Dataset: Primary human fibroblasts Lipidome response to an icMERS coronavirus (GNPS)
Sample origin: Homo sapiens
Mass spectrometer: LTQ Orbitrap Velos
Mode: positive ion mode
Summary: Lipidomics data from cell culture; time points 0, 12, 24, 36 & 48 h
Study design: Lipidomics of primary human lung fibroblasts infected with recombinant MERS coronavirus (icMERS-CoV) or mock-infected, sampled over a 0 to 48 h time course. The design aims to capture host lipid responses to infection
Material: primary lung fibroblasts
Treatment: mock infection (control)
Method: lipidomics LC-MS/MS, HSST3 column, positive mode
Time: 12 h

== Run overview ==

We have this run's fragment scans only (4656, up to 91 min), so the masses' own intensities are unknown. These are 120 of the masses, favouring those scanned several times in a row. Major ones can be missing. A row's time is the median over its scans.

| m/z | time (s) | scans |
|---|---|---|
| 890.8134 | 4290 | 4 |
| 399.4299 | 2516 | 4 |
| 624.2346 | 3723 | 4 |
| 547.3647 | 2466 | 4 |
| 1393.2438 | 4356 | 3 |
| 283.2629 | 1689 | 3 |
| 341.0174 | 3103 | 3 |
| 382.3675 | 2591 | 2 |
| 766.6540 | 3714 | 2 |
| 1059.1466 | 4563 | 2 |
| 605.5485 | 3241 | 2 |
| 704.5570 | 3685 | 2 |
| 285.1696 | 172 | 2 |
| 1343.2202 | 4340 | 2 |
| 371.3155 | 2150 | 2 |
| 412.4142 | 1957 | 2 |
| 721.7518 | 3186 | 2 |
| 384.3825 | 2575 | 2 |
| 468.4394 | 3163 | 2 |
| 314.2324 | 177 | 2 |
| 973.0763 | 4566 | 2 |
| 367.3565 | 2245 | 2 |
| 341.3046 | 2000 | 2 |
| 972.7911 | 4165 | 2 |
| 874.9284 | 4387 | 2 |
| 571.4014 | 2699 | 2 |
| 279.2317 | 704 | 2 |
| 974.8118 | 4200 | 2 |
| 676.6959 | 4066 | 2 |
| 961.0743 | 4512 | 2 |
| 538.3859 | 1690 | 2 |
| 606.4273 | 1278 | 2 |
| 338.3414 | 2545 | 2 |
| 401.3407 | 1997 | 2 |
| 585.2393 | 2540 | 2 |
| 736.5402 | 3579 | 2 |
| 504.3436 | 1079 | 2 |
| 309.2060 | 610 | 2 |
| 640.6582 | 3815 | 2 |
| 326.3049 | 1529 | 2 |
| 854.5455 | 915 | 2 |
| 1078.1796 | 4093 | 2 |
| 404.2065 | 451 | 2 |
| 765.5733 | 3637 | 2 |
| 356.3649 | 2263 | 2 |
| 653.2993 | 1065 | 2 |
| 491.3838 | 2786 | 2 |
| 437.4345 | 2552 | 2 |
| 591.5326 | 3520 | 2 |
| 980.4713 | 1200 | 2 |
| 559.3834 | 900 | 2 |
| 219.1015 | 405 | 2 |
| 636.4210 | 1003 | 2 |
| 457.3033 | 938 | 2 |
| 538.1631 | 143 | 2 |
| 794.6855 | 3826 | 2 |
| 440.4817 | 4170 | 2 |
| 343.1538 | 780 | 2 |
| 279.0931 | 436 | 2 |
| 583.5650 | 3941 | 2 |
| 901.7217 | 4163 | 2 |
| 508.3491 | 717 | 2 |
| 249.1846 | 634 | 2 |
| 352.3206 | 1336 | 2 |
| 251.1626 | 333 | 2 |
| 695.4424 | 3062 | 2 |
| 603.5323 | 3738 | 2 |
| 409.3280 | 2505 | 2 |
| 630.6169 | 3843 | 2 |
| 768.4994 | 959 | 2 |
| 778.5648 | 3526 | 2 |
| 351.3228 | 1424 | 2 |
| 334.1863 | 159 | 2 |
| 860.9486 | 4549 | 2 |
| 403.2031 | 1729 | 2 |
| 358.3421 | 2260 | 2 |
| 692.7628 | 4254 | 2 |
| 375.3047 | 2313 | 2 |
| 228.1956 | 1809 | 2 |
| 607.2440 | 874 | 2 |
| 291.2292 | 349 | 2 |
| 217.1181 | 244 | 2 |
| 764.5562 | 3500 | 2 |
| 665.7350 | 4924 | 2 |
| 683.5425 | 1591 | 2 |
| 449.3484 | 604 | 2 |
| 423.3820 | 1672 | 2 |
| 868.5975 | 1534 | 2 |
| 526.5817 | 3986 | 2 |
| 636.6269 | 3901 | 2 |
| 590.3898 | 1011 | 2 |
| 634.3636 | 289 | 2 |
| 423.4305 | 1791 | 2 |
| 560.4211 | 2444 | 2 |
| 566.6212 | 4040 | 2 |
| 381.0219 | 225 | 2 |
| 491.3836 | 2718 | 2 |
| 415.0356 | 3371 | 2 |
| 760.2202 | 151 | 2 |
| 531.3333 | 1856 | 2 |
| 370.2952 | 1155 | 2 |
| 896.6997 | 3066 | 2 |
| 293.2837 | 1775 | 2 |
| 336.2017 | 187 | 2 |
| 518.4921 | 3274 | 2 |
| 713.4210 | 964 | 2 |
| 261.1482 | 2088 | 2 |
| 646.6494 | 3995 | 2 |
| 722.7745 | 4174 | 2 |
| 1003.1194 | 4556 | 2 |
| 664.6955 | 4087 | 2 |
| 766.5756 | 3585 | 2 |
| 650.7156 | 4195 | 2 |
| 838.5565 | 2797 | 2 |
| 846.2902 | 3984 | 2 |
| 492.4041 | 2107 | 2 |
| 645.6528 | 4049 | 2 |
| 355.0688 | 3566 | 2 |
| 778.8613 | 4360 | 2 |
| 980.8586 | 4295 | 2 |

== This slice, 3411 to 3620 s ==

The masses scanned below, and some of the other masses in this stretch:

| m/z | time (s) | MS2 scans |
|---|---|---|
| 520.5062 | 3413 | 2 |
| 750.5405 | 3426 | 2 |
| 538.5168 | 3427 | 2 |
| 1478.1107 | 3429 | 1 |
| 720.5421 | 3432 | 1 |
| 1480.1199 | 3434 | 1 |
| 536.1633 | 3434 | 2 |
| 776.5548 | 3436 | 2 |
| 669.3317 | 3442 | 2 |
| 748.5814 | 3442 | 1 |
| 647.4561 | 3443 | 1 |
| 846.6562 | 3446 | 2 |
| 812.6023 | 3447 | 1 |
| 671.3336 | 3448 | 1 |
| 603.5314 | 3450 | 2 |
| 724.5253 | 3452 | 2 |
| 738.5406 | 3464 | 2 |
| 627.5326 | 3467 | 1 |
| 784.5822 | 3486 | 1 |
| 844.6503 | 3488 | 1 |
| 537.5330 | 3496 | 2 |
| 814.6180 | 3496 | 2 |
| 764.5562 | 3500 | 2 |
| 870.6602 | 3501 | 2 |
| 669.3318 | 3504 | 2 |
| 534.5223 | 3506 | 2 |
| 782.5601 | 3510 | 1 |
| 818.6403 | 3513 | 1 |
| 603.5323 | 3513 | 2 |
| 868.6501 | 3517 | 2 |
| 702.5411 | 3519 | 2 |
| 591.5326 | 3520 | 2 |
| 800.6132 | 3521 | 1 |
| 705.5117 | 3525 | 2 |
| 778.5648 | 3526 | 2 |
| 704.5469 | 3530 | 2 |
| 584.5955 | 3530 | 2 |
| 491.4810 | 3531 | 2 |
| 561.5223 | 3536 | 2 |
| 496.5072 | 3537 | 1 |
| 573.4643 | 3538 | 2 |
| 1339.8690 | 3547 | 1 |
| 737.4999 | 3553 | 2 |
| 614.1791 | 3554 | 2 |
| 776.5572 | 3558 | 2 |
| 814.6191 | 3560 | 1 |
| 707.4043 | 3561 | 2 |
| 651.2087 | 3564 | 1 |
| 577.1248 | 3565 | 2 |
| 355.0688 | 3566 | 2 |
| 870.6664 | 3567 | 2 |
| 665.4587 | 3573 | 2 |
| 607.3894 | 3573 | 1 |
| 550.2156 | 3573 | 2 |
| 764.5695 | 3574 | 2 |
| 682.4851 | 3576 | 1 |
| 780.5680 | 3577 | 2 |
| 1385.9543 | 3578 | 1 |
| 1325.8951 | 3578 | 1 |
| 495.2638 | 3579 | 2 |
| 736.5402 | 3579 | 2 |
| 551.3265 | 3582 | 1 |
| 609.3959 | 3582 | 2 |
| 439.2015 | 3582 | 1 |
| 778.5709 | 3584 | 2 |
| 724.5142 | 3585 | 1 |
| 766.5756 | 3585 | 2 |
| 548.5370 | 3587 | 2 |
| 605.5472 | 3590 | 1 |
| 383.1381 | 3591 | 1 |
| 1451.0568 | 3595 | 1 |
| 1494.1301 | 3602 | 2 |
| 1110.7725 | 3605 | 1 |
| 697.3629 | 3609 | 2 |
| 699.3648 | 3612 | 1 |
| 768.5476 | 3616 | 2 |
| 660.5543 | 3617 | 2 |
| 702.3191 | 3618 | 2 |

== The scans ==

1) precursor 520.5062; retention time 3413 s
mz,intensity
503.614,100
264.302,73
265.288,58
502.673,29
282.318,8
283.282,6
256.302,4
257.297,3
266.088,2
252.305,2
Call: The ion is C34H66NO2+. This scan alone may not settle the call. Much of the strong signal is not assigned to this ion.

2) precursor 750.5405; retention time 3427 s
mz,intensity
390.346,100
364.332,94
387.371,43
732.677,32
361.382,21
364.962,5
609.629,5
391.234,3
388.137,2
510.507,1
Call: The ion is C43H77NO7P+. Estimated probability 0.96. Class: Glycerophospholipids. This scan alone may not settle the call.
Peak assignments: m/z 361.382 C26H49+

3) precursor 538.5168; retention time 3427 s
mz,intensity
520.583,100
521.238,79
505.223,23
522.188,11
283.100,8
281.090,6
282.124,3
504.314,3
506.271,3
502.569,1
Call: Tentative composition C34H68NO3+. This scan alone may not settle the call. Much of the strong signal is not assigned to this ion.

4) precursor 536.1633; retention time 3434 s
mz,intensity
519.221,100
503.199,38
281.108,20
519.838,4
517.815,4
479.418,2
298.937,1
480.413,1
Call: Reads as siloxane background ion. This scan alone may not settle the call. Estimated probability 0.93.

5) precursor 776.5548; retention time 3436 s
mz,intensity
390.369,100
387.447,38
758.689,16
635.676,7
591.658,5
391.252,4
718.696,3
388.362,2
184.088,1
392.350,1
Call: Tentative composition C45H79NO7P+. This scan alone may not settle the call. Much of the strong signal is not assigned to this ion.

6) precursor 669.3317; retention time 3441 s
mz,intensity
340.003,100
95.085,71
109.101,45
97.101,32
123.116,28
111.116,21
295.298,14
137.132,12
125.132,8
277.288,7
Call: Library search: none. Formula: undetermined. Small ions: 137.132 C10H17+, 125.132 C9H17+, 123.116 C9H15+, 111.116 C8H15+, 109.101 C8H13+, 97.101 C7H13+, 95.085 C7H11+.

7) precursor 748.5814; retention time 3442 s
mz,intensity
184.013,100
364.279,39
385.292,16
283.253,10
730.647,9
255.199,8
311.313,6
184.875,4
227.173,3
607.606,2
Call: Tentative composition C41H83NO8P+. Estimated probability 0.69. Class: Glycerophospholipids. This scan alone may not settle the call.
Peak assignments: m/z 385.292 C22H41O5+

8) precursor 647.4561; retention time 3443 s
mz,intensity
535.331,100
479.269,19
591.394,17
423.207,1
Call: [M+H]+ of C42H63O3P; probably Irgafos 168, CC(C)(C)c1ccc(OP(Oc2ccc(C(C)(C)C)cc2C(C)(C)C)Oc2ccc(C(C)(C)C)cc2C(C)(C)C)c(C(C)(C)C)c1 or a near isomer. Estimated probability 0.72. Class: Benzene and substituted derivatives.
Peak assignments: m/z 591.394 C38H56O3P+ loss of C4H8; m/z 535.331 C34H48O3P+; m/z 479.269 C30H40O3P+
Possible structures for C42H63O3P [M+H]+ (probability): Irgafos 168, CC(C)(C)c1ccc(OP(Oc2ccc(C(C)(C)C)cc2C(C)(C)C)Oc2ccc(C(C)(C)C)cc2C(C)(C)C)c(C(C)(C)C)c1 0.41; other 0.59

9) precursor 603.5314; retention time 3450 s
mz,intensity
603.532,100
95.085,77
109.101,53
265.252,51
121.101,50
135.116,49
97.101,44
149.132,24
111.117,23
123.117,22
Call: C39H71O4+; most likely C39H72O5 as [M+H-H2O]+. No structure assigned. Estimated probability 0.96. Class: Glycerolipids.
Peak assignments: m/z 603.532 C39H71O4+ (precursor); m/z 265.252 C18H33O+; m/z 149.132 C11H17+; m/z 135.116 C10H15+; m/z 123.117 C9H15+; m/z 121.101 C9H13+; m/z 111.117 C8H15+; m/z 109.101 C8H13+; m/z 97.101 C7H13+; m/z 95.085 C7H11+

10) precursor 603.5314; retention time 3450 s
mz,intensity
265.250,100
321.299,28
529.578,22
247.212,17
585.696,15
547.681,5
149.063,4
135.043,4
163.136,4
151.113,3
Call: Tentative composition C39H71O4+. Estimated probability 0.61.
Peak assignments: m/z 265.250 C18H33O+; m/z 135.043 C8H7O2+

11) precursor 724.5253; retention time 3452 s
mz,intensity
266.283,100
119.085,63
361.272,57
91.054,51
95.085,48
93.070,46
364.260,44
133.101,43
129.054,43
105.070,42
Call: The ion is C41H75NO7P+. Estimated probability 1.00. Class: Glycerophospholipids.
Peak assignments: m/z 361.272 C23H37O3+; m/z 266.283 C18H36N+; m/z 133.101 C10H13+; m/z 129.054 C6H9O3+; m/z 119.085 C9H11+; m/z 105.070 C8H9+; m/z 95.085 C7H11+; m/z 93.070 C7H9+; m/z 91.054 C7H7+

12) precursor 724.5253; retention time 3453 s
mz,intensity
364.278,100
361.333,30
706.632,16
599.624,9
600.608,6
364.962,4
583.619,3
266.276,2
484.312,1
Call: The ion is C41H75NO7P+. Estimated probability 0.98. Class: Glycerophospholipids. This scan alone may not settle the call.

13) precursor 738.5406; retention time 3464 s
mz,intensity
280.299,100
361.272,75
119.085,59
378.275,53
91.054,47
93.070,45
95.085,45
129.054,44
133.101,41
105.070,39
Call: The ion is C42H77NO7P+. Estimated probability 1.00. Class: Glycerophospholipids.
Peak assignments: m/z 361.272 C23H37O3+; m/z 280.299 C19H38N+; m/z 133.101 C10H13+; m/z 129.054 C6H9O3+; m/z 119.085 C9H11+; m/z 105.070 C8H9+; m/z 95.085 C7H11+; m/z 93.070 C7H9+; m/z 91.054 C7H7+

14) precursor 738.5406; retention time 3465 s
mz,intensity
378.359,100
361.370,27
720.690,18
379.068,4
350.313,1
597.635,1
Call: The ion is C42H77NO7P+. This scan alone may not settle the call. Much of the strong signal is not assigned to this ion.

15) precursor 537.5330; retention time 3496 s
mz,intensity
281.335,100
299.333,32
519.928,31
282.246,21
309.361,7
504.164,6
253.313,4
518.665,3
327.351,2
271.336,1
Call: The ion is C34H69N2O2+. This scan alone may not settle the call. Much of the strong signal is not assigned to this ion.

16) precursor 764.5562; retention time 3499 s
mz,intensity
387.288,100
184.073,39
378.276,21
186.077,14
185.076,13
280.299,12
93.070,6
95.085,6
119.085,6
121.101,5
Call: The ion is C44H79NO7P+. Estimated probability 1.00. Class: Glycerophospholipids.
Peak assignments: m/z 387.288 C25H39O3+; m/z 280.299 C19H38N+; m/z 186.077 C8H12NO4+; m/z 184.073 C5H15NO4P+; m/z 121.101 C9H13+; m/z 119.085 C9H11+; m/z 95.085 C7H11+; m/z 93.070 C7H9+

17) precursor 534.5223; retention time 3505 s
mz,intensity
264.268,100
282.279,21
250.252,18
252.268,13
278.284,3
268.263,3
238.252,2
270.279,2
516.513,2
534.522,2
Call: Cer 18:1;O2/17:0, C35H69NO3, [M+H-H2O]+; ceramide by its class-specific fragments.
Peak assignments: m/z 534.522 C35H68NO2+ (precursor); m/z 282.279 C18H36NO+; m/z 264.268 C18H34N+; m/z 252.268 C17H34N+; m/z 250.252 C17H32N+

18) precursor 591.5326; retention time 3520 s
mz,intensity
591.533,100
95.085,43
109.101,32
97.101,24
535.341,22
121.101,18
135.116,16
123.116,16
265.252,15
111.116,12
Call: C38H71O4+; most likely C38H72O5 as [M+H-H2O]+. No structure assigned. Estimated probability 0.94. Class: Glycerolipids.
Peak assignments: m/z 591.533 C38H71O4+ (precursor); m/z 265.252 C18H33O+; m/z 135.116 C10H15+; m/z 123.116 C9H15+; m/z 121.101 C9H13+; m/z 111.116 C8H15+; m/z 109.101 C8H13+; m/z 97.101 C7H13+; m/z 95.085 C7H11+

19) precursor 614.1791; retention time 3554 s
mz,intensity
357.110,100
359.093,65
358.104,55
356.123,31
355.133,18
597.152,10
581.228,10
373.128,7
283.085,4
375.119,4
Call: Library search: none. Ranked ion formulas (unconfirmed): C29H32N3O10S+ 0.11. Losses from the precursor: NH3 to 597.152.

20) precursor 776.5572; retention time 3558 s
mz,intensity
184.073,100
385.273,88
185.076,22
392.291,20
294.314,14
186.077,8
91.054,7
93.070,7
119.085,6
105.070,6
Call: The ion is C45H79NO7P+. Estimated probability 0.99. Class: Glycerophospholipids.
Peak assignments: m/z 294.314 C20H40N+; m/z 184.073 C5H15NO4P+; m/z 119.085 C9H11+; m/z 105.070 C8H9+; m/z 93.070 C7H9+; m/z 91.054 C7H7+

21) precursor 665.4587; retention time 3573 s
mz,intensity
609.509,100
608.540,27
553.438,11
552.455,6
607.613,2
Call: The ion is C42H64O4P+. What was isolated is the M+2 isotope of that ion.

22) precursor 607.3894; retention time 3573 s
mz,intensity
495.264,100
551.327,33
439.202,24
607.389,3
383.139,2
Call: C38H56O4P+; most likely C38H55O4P as [M+H]+. No structure assigned. Estimated probability 0.88. Class: Organic phosphoric acids and derivatives.
Peak assignments: m/z 607.389 C38H56O4P+ (precursor); m/z 551.327 C34H48O4P+ loss of C4H8; m/z 495.264 C30H40O4P+; m/z 439.202 C26H32O4P+
Possible structures for C38H55O4P [M+H]+ (probability): CC(C)(C)c1ccc(OP(=O)(Oc2ccc(C(C)(C)C)cc2C(C)(C)C)Oc2ccc(C(C)(C)C)cc2C(C)(C)C)cc1 (in silico) 0.16; (2-tert-butylphenyl) bis(2,4-ditert-butylphenyl) phosphate, CC(C)(C)c1ccc(OP(=O)(Oc2ccccc2C(C)(C)C)Oc2ccc(C(C)(C)C)cc2C(C)(C)C)c(C(C)(C)C)c1 0.04; other 0.80

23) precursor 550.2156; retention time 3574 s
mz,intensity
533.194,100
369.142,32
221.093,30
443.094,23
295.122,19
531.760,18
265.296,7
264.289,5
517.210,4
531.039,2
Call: Reads as siloxane background ion. This scan alone may not settle the call. Estimated probability 0.93.

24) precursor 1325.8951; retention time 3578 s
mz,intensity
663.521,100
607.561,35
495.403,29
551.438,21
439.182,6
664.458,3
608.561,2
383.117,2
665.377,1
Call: The ion is C84H127O8P2+. Another ion of the same compound would help confirm this. Much of the strong signal is not assigned to this ion.

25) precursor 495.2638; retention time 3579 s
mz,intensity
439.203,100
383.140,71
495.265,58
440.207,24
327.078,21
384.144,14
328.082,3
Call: The ion is C30H40O4P+. Estimated probability 1.00. Class: Organic phosphoric acids and derivatives.
Peak assignments: m/z 495.265 C30H40O4P+ (precursor); m/z 439.203 C26H32O4P+ loss of C4H8; m/z 383.140 C22H24O4P+; m/z 327.078 C18H16O4P+

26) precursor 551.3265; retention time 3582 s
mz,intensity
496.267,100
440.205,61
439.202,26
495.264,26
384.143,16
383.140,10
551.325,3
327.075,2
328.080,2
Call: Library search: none. Formula: undetermined. Losses from the precursor: C4H8 to 495.264.

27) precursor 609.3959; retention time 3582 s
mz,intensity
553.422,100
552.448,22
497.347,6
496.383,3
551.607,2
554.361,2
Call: Tentative composition C38H56O4P+. What was isolated is the M+2 isotope of that ion.

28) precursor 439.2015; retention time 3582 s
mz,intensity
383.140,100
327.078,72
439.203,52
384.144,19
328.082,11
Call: C26H32O4P+; most likely C26H31O4P as [M+H]+. No structure assigned. Estimated probability 0.78.
Peak assignments: m/z 439.203 C26H32O4P+ (precursor); m/z 383.140 C22H24O4P+ loss of C4H8; m/z 327.078 C18H16O4P+

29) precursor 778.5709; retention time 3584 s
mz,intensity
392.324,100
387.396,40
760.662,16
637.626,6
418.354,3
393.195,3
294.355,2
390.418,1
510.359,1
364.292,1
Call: The ion is C45H81NO7P+. This scan alone may not settle the call.

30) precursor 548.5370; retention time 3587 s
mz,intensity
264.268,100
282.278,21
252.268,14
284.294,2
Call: C36H70NO2+; most likely C36H71NO3 as [M+H-H2O]+. No structure assigned. Estimated probability 0.99. Class: Sphingolipids.
Peak assignments: m/z 282.278 C18H36NO+; m/z 264.268 C18H34N+; m/z 252.268 C17H34N+

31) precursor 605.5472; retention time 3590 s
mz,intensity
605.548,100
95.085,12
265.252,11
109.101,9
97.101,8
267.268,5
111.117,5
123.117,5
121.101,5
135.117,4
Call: C39H73O4+; most likely C39H74O5 as [M+H-H2O]+. No structure assigned. Estimated probability 0.95. Class: Glycerolipids.
Peak assignments: m/z 605.548 C39H73O4+ (precursor); m/z 267.268 C18H35O+; m/z 265.252 C18H33O+; m/z 135.117 C10H15+; m/z 123.117 C9H15+; m/z 121.101 C9H13+; m/z 111.117 C8H15+; m/z 109.101 C8H13+; m/z 97.101 C7H13+; m/z 95.085 C7H11+

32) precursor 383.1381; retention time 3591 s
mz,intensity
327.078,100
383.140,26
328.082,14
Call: C22H24O4P+; most likely C22H23O4P as [M+H]+. No structure assigned. This scan alone may not settle the call. Estimated probability 0.82.
Peak assignments: m/z 383.140 C22H24O4P+ (precursor); m/z 327.078 C18H16O4P+ loss of C4H8
Possible structures for C22H23O4P [M+H]+ (probability): (2-tert-butylphenyl) diphenyl phosphate, CC(C)(C)c1ccccc1OP(=O)(Oc1ccccc1)Oc1ccccc1 0.25; (4-tert-butylphenyl) diphenyl phosphate, CC(C)(C)c1ccc(OP(=O)(Oc2ccccc2)Oc2ccccc2)cc1 0.18; other 0.57

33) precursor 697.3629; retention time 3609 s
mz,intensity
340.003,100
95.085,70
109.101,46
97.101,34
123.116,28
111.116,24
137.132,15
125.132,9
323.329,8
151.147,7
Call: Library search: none. Formula: undetermined. Small ions: 151.147 C11H19+, 137.132 C10H17+, 125.132 C9H17+, 123.116 C9H15+, 111.116 C8H15+, 109.101 C8H13+, 97.101 C7H13+, 95.085 C7H11+.

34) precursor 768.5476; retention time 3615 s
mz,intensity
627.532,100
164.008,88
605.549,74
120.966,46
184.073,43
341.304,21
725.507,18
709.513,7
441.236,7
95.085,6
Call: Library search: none. Formula: undetermined. Losses from the precursor: C2H8NO4P to 627.532. Small ions: 95.085 C7H11+.

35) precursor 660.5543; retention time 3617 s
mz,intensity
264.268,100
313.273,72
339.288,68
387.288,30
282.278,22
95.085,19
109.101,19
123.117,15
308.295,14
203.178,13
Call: The ion is C41H74NO5+. Estimated probability 0.98. Class: Glycerolipids.
Peak assignments: m/z 387.288 C25H39O3+; m/z 339.288 C21H39O3+; m/z 313.273 C19H37O3+; m/z 308.295 C20H38NO+; m/z 282.278 C18H36NO+; m/z 264.268 C18H34N+; m/z 203.178 C15H23+; m/z 123.117 C9H15+; m/z 109.101 C8H13+; m/z 95.085 C7H11+

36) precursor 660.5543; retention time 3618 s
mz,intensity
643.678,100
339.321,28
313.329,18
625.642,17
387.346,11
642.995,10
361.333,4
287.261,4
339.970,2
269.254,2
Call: The ion is C41H74NO5+. This scan alone may not settle the call. Much of the strong signal is not assigned to this ion.

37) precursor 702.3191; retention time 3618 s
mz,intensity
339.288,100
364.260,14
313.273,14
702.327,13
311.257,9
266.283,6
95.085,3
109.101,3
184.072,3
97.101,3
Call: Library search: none. Ranked ion formulas (unconfirmed): C29H52NO18+ 0.10.

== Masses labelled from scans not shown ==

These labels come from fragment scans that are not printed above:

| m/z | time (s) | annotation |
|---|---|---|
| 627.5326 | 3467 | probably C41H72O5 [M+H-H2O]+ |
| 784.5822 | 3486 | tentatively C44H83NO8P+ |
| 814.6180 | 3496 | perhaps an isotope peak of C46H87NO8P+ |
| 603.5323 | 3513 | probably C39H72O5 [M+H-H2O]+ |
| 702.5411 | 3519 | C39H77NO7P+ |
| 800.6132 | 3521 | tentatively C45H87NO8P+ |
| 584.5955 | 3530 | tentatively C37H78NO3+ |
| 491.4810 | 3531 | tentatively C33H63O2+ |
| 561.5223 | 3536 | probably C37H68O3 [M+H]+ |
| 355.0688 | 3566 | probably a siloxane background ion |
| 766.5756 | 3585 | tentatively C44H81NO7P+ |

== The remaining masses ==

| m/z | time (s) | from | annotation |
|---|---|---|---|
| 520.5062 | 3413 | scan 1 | probably C34H66NO2+ (the spectrum may be mixed) |
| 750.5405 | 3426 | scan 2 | probably C43H77NO7P+ |
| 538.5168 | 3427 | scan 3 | tentatively C34H68NO3+ (the spectrum may be mixed) |
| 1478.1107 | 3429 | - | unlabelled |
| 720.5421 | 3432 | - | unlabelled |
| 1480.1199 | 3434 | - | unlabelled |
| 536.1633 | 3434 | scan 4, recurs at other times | probably a siloxane background ion (perhaps background, or a peak's tail) |
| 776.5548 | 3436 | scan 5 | tentatively C45H79NO7P+ (the spectrum may be mixed) |
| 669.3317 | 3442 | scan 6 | unlabelled |
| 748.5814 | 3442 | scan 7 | tentatively C41H83NO8P+ |
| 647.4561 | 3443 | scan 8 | likely Irgafos 168 or an isomer, C42H63O3P [M+H]+, usually a lab contaminant |
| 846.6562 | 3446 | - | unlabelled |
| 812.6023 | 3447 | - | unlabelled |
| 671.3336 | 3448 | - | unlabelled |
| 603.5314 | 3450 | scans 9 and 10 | probably C39H72O5 [M+H-H2O]+ |
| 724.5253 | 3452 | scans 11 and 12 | C41H75NO7P+ |
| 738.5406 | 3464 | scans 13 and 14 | C42H77NO7P+ |
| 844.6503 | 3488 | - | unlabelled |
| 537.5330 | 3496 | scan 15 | probably C34H69N2O2+ (the spectrum may be mixed) |
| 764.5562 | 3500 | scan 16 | C44H79NO7P+ |
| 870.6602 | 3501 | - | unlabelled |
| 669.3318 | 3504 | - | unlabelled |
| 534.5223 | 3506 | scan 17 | Cer 18:1;O2/17:0, C35H69NO3 [M+H-H2O]+ |
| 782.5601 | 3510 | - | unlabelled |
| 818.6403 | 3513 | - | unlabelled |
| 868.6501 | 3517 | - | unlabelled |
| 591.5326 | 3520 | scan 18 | probably C38H72O5 [M+H-H2O]+ |
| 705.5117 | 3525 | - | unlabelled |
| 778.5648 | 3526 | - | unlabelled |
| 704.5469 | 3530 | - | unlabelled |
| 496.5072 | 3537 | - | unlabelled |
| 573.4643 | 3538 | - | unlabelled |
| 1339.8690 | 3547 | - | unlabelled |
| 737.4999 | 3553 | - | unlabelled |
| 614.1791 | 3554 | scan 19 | unlabelled |
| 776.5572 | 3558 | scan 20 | C45H79NO7P+ |
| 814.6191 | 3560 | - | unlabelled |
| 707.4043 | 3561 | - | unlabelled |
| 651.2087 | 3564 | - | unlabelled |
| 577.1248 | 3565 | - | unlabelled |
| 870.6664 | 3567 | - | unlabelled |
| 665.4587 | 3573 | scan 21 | perhaps an isotope peak of C42H64O4P+ |
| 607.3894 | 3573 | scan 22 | probably C38H55O4P [M+H]+ |
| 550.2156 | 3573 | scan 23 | probably a siloxane background ion |
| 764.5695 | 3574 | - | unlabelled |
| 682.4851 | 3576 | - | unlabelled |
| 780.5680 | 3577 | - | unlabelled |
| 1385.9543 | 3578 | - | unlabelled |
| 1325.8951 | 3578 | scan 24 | probably C84H127O8P2+ (the spectrum may be mixed) |
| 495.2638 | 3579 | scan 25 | C30H40O4P+ |
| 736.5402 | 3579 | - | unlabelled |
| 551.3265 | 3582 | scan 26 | unlabelled |
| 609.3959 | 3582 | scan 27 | perhaps an isotope peak of C38H56O4P+ |
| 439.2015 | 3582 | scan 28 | probably C26H31O4P [M+H]+ |
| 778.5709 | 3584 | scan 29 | probably C45H81NO7P+ |
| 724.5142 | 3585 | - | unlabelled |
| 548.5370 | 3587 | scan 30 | probably C36H71NO3 [M+H-H2O]+ |
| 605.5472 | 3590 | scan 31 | probably C39H74O5 [M+H-H2O]+ |
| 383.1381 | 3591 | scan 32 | probably C22H23O4P [M+H]+ |
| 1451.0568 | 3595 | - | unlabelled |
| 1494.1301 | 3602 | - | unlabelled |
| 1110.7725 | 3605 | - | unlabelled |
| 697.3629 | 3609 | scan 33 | unlabelled |
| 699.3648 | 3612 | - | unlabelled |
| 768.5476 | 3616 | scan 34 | unlabelled |
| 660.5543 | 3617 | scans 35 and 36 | C41H74NO5+ |
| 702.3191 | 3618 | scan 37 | unlabelled |